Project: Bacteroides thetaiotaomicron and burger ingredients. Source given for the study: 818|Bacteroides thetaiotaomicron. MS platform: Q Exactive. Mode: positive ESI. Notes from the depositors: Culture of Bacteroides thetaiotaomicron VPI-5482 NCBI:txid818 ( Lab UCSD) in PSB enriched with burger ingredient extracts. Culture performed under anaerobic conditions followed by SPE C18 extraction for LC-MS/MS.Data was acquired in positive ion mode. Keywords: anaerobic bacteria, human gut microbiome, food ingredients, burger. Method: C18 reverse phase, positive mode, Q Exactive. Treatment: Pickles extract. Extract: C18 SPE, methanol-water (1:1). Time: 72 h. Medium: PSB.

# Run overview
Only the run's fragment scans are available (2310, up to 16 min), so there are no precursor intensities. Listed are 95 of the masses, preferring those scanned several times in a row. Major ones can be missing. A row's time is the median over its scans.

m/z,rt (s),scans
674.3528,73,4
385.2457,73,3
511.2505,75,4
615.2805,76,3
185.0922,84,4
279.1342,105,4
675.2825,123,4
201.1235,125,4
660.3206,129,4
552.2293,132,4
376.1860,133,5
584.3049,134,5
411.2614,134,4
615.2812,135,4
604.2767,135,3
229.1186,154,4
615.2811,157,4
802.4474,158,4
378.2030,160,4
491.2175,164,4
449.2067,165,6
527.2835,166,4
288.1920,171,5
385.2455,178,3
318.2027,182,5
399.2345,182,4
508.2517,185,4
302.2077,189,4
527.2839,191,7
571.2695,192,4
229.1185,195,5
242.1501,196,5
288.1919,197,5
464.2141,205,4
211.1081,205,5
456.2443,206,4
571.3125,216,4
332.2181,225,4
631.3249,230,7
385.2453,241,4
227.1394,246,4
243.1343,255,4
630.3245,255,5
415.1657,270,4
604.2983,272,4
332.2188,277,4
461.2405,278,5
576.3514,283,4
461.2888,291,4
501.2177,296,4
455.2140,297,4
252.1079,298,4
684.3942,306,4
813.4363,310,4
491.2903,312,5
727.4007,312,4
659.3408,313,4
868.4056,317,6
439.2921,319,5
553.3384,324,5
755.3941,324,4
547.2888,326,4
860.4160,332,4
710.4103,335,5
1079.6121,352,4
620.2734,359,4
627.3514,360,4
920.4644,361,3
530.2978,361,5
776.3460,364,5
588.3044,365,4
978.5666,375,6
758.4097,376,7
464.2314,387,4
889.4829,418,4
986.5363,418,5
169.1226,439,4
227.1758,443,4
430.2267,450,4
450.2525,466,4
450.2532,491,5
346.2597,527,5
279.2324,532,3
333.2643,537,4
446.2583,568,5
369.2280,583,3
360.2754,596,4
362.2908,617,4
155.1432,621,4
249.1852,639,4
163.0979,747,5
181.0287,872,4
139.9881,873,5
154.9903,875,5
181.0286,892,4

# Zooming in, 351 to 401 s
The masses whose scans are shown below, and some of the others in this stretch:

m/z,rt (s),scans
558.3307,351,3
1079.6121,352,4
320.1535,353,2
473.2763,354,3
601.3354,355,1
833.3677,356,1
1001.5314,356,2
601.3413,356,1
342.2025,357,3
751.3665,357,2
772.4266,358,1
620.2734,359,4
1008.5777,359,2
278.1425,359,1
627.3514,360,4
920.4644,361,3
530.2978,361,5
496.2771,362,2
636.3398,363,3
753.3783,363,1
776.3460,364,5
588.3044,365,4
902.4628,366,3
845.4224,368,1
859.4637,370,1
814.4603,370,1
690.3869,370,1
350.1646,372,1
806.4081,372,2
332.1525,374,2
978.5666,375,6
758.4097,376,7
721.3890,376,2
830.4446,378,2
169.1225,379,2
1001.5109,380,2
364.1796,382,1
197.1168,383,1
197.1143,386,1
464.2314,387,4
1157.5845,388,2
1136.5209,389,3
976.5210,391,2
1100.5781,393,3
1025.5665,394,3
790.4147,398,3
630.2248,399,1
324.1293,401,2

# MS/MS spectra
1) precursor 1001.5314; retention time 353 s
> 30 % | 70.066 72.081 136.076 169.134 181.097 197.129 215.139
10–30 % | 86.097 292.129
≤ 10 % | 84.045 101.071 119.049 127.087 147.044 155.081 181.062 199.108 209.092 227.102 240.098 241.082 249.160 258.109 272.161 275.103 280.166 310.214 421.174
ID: [M+H]+ of C47H72N10O14; probably CC(C)CC(NC(=O)C(NC(=O)C1CCCN1C(=O)C(CCC(=O)O)NC(=O)C(CCC(N)=O)NC(=O)C(N)Cc1ccc(O)cc1)C(C)C)C(=O)NCC(=O)N1CCCC1C(=O)NC(C(=O)O)C(C)C or a near isomer. (p = 0.74). Class: Carboxylic acids and derivatives.
Assigned peaks:
310.214: C16H28N3O3+
292.129: C14H18N3O4+
280.166: C14H22N3O3+
272.161: C12H22N3O4+
258.109: C10H16N3O5+
241.082: C10H13N2O5+
215.139: C10H19N2O3+
209.092: C10H13N2O3+
197.129: C10H17N2O2+
181.097: C9H13N2O2+
169.134: C9H17N2O+
155.081: C7H11N2O2+
147.044: C9H7O2+
136.076: C8H10NO+
127.087: C6H11N2O+
101.071: C4H9N2O+
86.097: C5H12N+
84.045: C4H6NO+
72.081: C4H10N+
70.066: C4H8N+

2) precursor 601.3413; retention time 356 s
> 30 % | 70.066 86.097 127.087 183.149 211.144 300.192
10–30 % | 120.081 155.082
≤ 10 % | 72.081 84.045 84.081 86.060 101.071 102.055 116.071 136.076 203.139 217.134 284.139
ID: Fragments with one fitting formula: 155.082 C7H11N2O2+, 127.087 C6H11N2O+, 120.081 C8H10N+, 116.071 C5H10NO2+, 86.097 C5H12N+, 72.081 C4H10N+, 70.066 C4H8N+. Commonly read as 86.097 (leucine or isoleucine immonium), 70.066 (proline immonium), though other structures fit. Tentative formulas, best first: C23H49N6O12+ 0.28. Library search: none.

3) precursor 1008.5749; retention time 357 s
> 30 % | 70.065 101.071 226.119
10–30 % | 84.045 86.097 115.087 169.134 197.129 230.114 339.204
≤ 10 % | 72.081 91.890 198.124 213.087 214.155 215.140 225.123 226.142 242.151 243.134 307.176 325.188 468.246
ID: Ion formula probably C46H78N11O14+. (p = 0.89).
Assigned peaks:
243.134: C11H19N2O4+
242.151: C11H20N3O3+
230.114: C9H16N3O4+
226.119: C10H16N3O3+
215.140: C10H19N2O3+
214.155: C10H20N3O2+
213.087: C9H13N2O4+
198.124: C9H16N3O2+
197.129: C10H17N2O2+
169.134: C9H17N2O+
115.087: C5H11N2O+
101.071: C4H9N2O+
86.097: C5H12N+
84.045: C4H6NO+
72.081: C4H10N+
70.065: C4H8N+

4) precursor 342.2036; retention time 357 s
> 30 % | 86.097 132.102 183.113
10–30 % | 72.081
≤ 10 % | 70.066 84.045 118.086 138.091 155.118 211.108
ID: Likely formula C16H27N3O5 ([M+H]+, ion C16H28N3O5+). (p = 0.83).
Chance of each structure for C16H27N3O5 [M+H]+:
0.09 CC(C)CC(NC(=O)C(NC(=O)C1CCC(=O)N1)C(C)C)C(=O)O (in silico)
0.04 CCC(C)C(NC(=O)C(NC(=O)C1CCC(=O)N1)C(C)C)C(=O)O (in silico)
0.87 not listed
Assigned peaks:
211.108: C10H15N2O3+ (loss of C6H13NO2)
183.113: C9H15N2O2+ (loss of C7H13NO3)
132.102: C6H14NO2+
86.097: C5H12N+
84.045: C4H6NO+
72.081: C4H10N+

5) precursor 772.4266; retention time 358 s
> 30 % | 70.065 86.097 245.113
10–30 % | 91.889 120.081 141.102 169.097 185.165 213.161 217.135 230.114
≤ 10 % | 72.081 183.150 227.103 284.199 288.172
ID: The ion is C38H58N7O10+. (p = 0.93).
Assigned peaks:
245.113: C10H17N2O5+
230.114: C9H16N3O4+
217.135: C13H17N2O+
213.161: C11H21N2O2+
185.165: C10H21N2O+
183.150: C10H19N2O+
169.097: C8H13N2O2+
141.102: C7H13N2O+
120.081: C8H10N+
86.097: C5H12N+
72.081: C4H10N+
70.065: C4H8N+

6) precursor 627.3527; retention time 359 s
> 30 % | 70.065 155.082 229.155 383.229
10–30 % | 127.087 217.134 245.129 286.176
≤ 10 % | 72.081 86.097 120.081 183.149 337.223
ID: [M+H]+ of C32H46N6O7; probably Isoleucine, L-prolyl-phenylalanyl-prolylglycyl-prolyl-, CCC(C)C(NC(=O)C1CCCN1C(=O)CNC(=O)C1CCCN1C(=O)C(Cc1ccccc1)NC(=O)C1CCCN1)C(=O)O or a near isomer. (p = 0.74).
Assigned peaks:
383.229: C18H31N4O5+
286.176: C13H24N3O4+
245.129: C14H17N2O2+
229.155: C11H21N2O3+
217.134: C13H17N2O+
183.149: C10H19N2O+
155.082: C7H11N2O2+
127.087: C6H11N2O+
120.081: C8H10N+
86.097: C5H12N+
70.065: C4H8N+

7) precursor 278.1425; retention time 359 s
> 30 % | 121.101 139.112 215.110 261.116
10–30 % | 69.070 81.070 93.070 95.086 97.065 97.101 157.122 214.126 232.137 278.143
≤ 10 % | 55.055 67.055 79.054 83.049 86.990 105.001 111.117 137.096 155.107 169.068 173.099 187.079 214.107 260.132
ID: Likely formula C12H23NO4S ([M+H]+, ion C12H24NO4S+). (p = 0.98).
Chance of each structure for C12H23NO4S [M+H]+:
0.15 NC(CSCCCCCCCCC(=O)O)C(=O)O (in silico)
0.85 not listed
Assigned peaks:
278.143: C12H24NO4S+ precursor
261.116: C12H21O4S+ (loss of NH3)
260.132: C12H22NO3S+ (loss of H2O)
232.137: C11H22NO2S+ (loss of CH2O2)
215.110: C11H19O2S+ (loss of CH5NO2)
214.126: C11H20NOS+ (loss of CH2O2 + H2O)
187.079: C9H15O2S+ (loss of C3H9NO2)
173.099: C9H17OS+ (loss of C3H7NO3)
169.068: C9H13OS+
157.122: C9H17O2+ (loss of C3H7NO2S)
155.107: C9H15O2+ (loss of C3H9NO2S)
139.112: C9H15O+ (loss of C3H9NO3S)
137.096: C9H13O+
121.101: C9H13+
111.117: C8H15+ (loss of C4H9NO4S)
105.001: C3H5O2S+ (loss of C9H19NO2)
97.101: C7H13+ (loss of C5H11NO4S)
97.065: C6H9O+ (loss of C6H15NO3S)
95.086: C7H11+ (loss of C5H13NO4S)
93.070: C7H9+
83.049: C5H7O+ (loss of C7H17NO3S)
81.070: C6H9+ (loss of C6H15NO4S)
79.054: C6H7+
69.070: C5H9+
67.055: C5H7+
55.055: C4H7+

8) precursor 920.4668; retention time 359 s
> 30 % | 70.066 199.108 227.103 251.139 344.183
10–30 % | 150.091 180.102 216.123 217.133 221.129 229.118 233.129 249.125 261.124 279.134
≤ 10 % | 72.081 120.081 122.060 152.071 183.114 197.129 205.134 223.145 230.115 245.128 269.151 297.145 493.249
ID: Fragments with one fitting formula: 152.071 C8H10NO2+, 150.091 C9H12NO+, 120.081 C8H10N+, 72.081 C4H10N+, 70.066 C4H8N+. Commonly read as 70.066 (proline immonium), though other structures fit. Formula: undetermined. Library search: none.

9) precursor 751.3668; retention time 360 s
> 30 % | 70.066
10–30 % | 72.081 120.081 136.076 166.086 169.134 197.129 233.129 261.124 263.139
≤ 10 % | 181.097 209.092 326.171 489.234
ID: Tentatively CC(C)C(NC(=O)C1CCCN1C(=O)C(N)Cc1ccc(O)cc1)C(=O)NC(CCC(=O)O)C(=O)N1CCCC1C(=O)NC(Cc1ccccc1)C(=O)O or a related isomer (C38H50N6O10, [M+H]+). (p = 0.63).
Assigned peaks:
326.171: C15H24N3O5+
263.139: C14H19N2O3+
261.124: C14H17N2O3+
233.129: C13H17N2O2+
209.092: C10H13N2O3+
197.129: C10H17N2O2+
181.097: C9H13N2O2+
169.134: C9H17N2O+
166.086: C9H12NO2+
136.076: C8H10NO+
120.081: C8H10N+
72.081: C4H10N+
70.066: C4H8N+

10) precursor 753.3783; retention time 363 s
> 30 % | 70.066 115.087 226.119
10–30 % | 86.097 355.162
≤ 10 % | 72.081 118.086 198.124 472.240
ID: Likely formula C33H52N8O12 ([M+H]+, ion C33H53N8O12+). (p = 0.78). Class: Polypeptides.
Chance of each structure for C33H52N8O12 [M+H]+:
0.06 CC(C)CC(NC(=O)CNC(=O)C1CCC(=O)N1)C(=O)N1CCCC1C(=O)NC(CCC(N)=O)C(=O)NC(CCC(=O)O)C(=O)NC(C(=O)O)C(C)C (in silico)
0.04 CCC(C)C(NC(=O)CNC(=O)C1CCC(=O)N1)C(=O)N1CCCC1C(=O)NC(CCC(N)=O)C(=O)NC(CCC(=O)O)C(=O)NC(C(=O)O)C(C)C (in silico)
0.90 not listed
Assigned peaks:
226.119: C10H16N3O3+
198.124: C9H16N3O2+
118.086: C5H12NO2+
115.087: C5H11N2O+
86.097: C5H12N+
70.066: C4H8N+

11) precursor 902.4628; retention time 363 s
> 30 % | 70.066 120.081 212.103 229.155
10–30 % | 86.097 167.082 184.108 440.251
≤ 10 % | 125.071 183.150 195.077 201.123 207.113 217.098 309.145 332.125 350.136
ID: Tentatively CCC(C)C(NC(=O)C1CCCN1C(=O)C(CC(N)=O)NC(=O)C1CCCN1C(=O)C(NC(=O)C(CC(=O)O)NC(=O)C(CO)NC(=O)C(N)Cc1ccccc1)C(C)CC)C(=O)O or a related isomer (C42H63N9O13, [M+H]+). (p = 0.51).
Chance of each structure for C42H63N9O13 [M+H]+:
0.28 CCC(C)C(NC(=O)C1CCCN1C(=O)C(CC(N)=O)NC(=O)C1CCCN1C(=O)C(NC(=O)C(CC(=O)O)NC(=O)C(CO)NC(=O)C(N)Cc1ccccc1)C(C)CC)C(=O)O
0.03 CCC(C)C(NC(=O)C(CC(=O)O)NC(=O)C(CO)NC(=O)C(N)Cc1ccccc1)C(=O)N1CCCC1C(=O)NC(CC(N)=O)C(=O)N1CCCC1C(=O)NC(CC(C)C)C(=O)O (in silico)
0.69 not listed
Assigned peaks:
229.155: C11H21N2O3+
217.098: C12H13N2O2+
212.103: C9H14N3O3+
201.123: C9H17N2O3+
195.077: C9H11N2O3+
184.108: C8H14N3O2+
183.150: C10H19N2O+
167.082: C8H11N2O2+
120.081: C8H10N+
86.097: C5H12N+
70.066: C4H8N+

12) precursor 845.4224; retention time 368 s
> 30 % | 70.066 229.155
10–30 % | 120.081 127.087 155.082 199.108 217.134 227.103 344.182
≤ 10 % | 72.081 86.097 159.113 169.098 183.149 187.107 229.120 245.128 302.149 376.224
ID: Ion formula probably C46H58N6NaO8+. Another ion of the same compound would help confirm this. (p = 0.60).
Assigned peaks:
344.182: C15H26N3O6+
245.128: C14H17N2O2+
229.155: C11H21N2O3+
217.134: C13H17N2O+
199.108: C9H15N2O3+
169.098: C8H13N2O2+
159.113: C7H15N2O2+
155.082: C7H11N2O2+
127.087: C6H11N2O+
120.081: C8H10N+
70.066: C4H8N+

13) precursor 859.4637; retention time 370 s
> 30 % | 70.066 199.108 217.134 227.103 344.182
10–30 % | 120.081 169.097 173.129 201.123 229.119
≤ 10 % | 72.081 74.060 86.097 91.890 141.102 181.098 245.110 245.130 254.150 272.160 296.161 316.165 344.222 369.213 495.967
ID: Fragments with one fitting formula: 173.129 C8H17N2O2+, 169.097 C8H13N2O2+, 141.102 C7H13N2O+, 120.081 C8H10N+, 72.081 C4H10N+, 70.066 C4H8N+. Commonly read as 120.081 (phenylalanine immonium), 70.066 (proline immonium), though other structures fit. Formula: undetermined. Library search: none.

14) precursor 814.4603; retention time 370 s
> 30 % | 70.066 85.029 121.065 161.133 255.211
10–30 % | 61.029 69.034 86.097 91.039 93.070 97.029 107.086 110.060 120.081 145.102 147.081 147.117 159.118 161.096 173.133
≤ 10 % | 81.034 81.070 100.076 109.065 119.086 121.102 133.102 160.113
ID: Likely formula C41H67NO15 ([M+H]+, ion C41H68NO15+). (p = 0.71).
Assigned peaks:
255.211: C19H27+
173.133: C13H17+
161.133: C12H17+
161.096: C11H13O+
160.113: C11H14N+
159.118: C12H15+
147.117: C11H15+
147.081: C10H11O+
145.102: C11H13+
133.102: C10H13+
121.102: C9H13+
121.065: C8H9O+
120.081: C8H10N+
119.086: C9H11+
110.060: C6H8NO+
109.065: C7H9O+
107.086: C8H11+
100.076: C5H10NO+
97.029: C5H5O2+
93.070: C7H9+
91.039: C3H7O3+
86.097: C5H12N+
85.029: C4H5O2+
81.070: C6H9+
81.034: C5H5O+
70.066: C4H8N+
69.034: C4H5O+
61.029: C2H5O2+

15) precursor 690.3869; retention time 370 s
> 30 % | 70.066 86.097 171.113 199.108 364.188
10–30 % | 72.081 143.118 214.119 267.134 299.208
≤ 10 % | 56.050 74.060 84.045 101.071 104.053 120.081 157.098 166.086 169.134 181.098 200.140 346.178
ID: Fragments with one fitting formula: 171.113 C8H15N2O2+, 157.098 C7H13N2O2+, 143.118 C7H15N2O+, 120.081 C8H10N+, 86.097 C5H12N+, 72.081 C4H10N+, 70.066 C4H8N+. Commonly read as 86.097 (leucine or isoleucine immonium), 70.066 (proline immonium), though other structures fit. Formula: undetermined. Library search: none.

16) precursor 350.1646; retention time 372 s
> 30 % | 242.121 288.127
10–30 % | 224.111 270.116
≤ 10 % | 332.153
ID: Likely formula C15H27NO6S ([M+H]+, ion C15H28NO6S+). (p = 0.72).
Assigned peaks:
332.153: C15H26NO5S+ (loss of H2O)
288.127: C13H22NO4S+ (loss of C2H6O2)
270.116: C13H20NO3S+
242.121: C12H20NO2S+ (loss of C3H8O4)
224.111: C12H18NOS+

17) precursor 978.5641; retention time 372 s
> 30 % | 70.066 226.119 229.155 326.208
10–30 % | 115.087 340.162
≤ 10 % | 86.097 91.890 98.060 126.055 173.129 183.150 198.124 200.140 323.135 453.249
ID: Ion formula probably C45H76N11O13+. (p = 0.59).
Assigned peaks:
229.155: C11H21N2O3+
226.119: C10H16N3O3+
198.124: C9H16N3O2+
173.129: C8H17N2O2+
126.055: C6H8NO2+
115.087: C5H11N2O+
98.060: C5H8NO+
86.097: C5H12N+
70.066: C4H8N+

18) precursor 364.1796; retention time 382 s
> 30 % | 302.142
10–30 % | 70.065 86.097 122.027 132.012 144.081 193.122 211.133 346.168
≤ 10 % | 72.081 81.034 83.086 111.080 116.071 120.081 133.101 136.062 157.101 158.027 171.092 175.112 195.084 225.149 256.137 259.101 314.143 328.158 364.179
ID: Likely formula C16H29NO6S ([M+H]+, ion C16H30NO6S+). (p = 0.95).
Assigned peaks:
364.179: C16H30NO6S+ precursor
346.168: C16H28NO5S+ (loss of H2O)
328.158: C16H26NO4S+ (loss of 2 H2O)
314.143: C15H24NO4S+
302.142: C14H24NO4S+ (loss of C2H6O2)
259.101: C12H19O4S+ (loss of C4H11NO2)
256.137: C13H22NO2S+ (loss of C3H8O4)
225.149: C13H21O3+ (loss of C3H9NO3S)
211.133: C12H19O3+ (loss of C4H11NO3S)
195.084: C11H15OS+
193.122: C12H17O2+
158.027: C6H8NO2S+
157.101: C12H13+
144.081: C10H10N+
132.012: C4H6NO2S+
122.027: C3H8NO2S+
120.081: C8H10N+
116.071: C5H10NO2+
86.097: C5H12N+
83.086: C6H11+
81.034: C5H5O+
72.081: C4H10N+
70.065: C4H8N+

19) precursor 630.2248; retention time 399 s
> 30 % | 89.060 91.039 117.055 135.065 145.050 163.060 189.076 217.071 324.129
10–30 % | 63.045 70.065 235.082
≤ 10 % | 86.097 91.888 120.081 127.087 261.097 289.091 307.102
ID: The ion is C24H40NO18+. (p = 0.91). Class: Carboxylic acids and derivatives.
Assigned peaks:
324.129: C12H22NO9+
307.102: C12H19O9+
289.091: C12H17O8+
261.097: C11H17O7+
235.082: C9H15O7+
217.071: C9H13O6+
189.076: C8H13O5+
163.060: C6H11O5+
145.050: C6H9O4+
135.065: C5H11O4+
117.055: C5H9O3+
91.039: C3H7O3+
89.060: C4H9O2+
63.045: C2H7O2+

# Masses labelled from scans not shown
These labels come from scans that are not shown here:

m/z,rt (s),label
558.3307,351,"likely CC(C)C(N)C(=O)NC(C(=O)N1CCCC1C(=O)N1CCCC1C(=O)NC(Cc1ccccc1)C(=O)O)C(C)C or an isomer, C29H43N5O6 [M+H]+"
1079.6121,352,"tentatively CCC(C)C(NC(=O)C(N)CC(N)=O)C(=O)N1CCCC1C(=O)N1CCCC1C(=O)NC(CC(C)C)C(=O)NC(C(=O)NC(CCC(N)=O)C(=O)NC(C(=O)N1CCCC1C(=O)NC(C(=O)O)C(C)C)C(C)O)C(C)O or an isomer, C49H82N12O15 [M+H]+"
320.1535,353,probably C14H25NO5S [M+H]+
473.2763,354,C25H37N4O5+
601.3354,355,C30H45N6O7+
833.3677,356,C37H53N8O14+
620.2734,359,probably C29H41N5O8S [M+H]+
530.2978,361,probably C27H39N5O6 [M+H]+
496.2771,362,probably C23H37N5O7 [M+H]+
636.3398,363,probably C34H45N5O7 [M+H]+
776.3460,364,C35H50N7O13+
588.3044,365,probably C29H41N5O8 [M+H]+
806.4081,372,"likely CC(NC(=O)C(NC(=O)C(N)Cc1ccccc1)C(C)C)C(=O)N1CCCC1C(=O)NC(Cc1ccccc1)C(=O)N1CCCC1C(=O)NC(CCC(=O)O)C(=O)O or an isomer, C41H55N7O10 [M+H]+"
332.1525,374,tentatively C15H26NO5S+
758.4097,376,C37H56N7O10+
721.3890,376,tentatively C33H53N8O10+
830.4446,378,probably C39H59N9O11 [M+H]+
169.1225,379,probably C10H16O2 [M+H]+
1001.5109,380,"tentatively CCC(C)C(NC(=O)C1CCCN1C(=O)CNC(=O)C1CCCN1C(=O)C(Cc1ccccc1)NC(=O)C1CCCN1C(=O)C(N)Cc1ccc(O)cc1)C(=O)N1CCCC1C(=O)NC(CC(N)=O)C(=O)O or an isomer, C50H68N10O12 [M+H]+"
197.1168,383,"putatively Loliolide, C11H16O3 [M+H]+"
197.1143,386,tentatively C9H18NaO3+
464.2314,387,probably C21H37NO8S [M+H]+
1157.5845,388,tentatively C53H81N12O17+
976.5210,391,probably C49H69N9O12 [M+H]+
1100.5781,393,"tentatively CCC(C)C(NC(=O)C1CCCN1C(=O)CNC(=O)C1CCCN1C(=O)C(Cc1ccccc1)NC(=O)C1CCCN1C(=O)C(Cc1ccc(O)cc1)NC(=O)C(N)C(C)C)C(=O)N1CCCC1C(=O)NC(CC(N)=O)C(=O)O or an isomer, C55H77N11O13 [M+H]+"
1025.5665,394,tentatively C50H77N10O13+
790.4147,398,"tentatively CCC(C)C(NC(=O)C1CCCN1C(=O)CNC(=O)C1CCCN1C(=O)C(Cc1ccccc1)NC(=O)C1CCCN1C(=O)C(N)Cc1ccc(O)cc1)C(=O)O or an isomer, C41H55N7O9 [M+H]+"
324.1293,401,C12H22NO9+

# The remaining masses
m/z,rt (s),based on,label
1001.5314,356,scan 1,"likely CC(C)CC(NC(=O)C(NC(=O)C1CCCN1C(=O)C(CCC(=O)O)NC(=O)C(CCC(N)=O)NC(=O)C(N)Cc1ccc(O)cc1)C(C)C)C(=O)NCC(=O)N1CCCC1C(=O)NC(C(=O)O)C(C)C or an isomer, C47H72N10O14 [M+H]+"
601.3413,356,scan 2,unlabelled
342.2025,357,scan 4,probably C16H27N3O5 [M+H]+
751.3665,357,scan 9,"tentatively CC(C)C(NC(=O)C1CCCN1C(=O)C(N)Cc1ccc(O)cc1)C(=O)NC(CCC(=O)O)C(=O)N1CCCC1C(=O)NC(Cc1ccccc1)C(=O)O or an isomer, C38H50N6O10 [M+H]+"
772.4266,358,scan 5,C38H58N7O10+
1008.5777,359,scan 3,tentatively C46H78N11O14+
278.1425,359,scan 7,probably C12H23NO4S [M+H]+
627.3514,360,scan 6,"likely Isoleucine, L-prolyl-phenylalanyl-prolylglycyl-prolyl- or an isomer, C32H46N6O7 [M+H]+"
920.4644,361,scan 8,unlabelled
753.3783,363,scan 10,probably C33H52N8O12 [M+H]+
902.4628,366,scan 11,"tentatively CCC(C)C(NC(=O)C1CCCN1C(=O)C(CC(N)=O)NC(=O)C1CCCN1C(=O)C(NC(=O)C(CC(=O)O)NC(=O)C(CO)NC(=O)C(N)Cc1ccccc1)C(C)CC)C(=O)O or an isomer, C42H63N9O13 [M+H]+"
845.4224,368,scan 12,tentatively C46H58N6NaO8+
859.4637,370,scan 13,unlabelled
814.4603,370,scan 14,probably C41H67NO15 [M+H]+
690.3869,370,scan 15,unlabelled
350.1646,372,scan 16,probably C15H27NO6S [M+H]+
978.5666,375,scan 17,tentatively C45H76N11O13+
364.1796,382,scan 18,probably C16H29NO6S [M+H]+
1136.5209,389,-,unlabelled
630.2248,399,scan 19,C24H40NO18+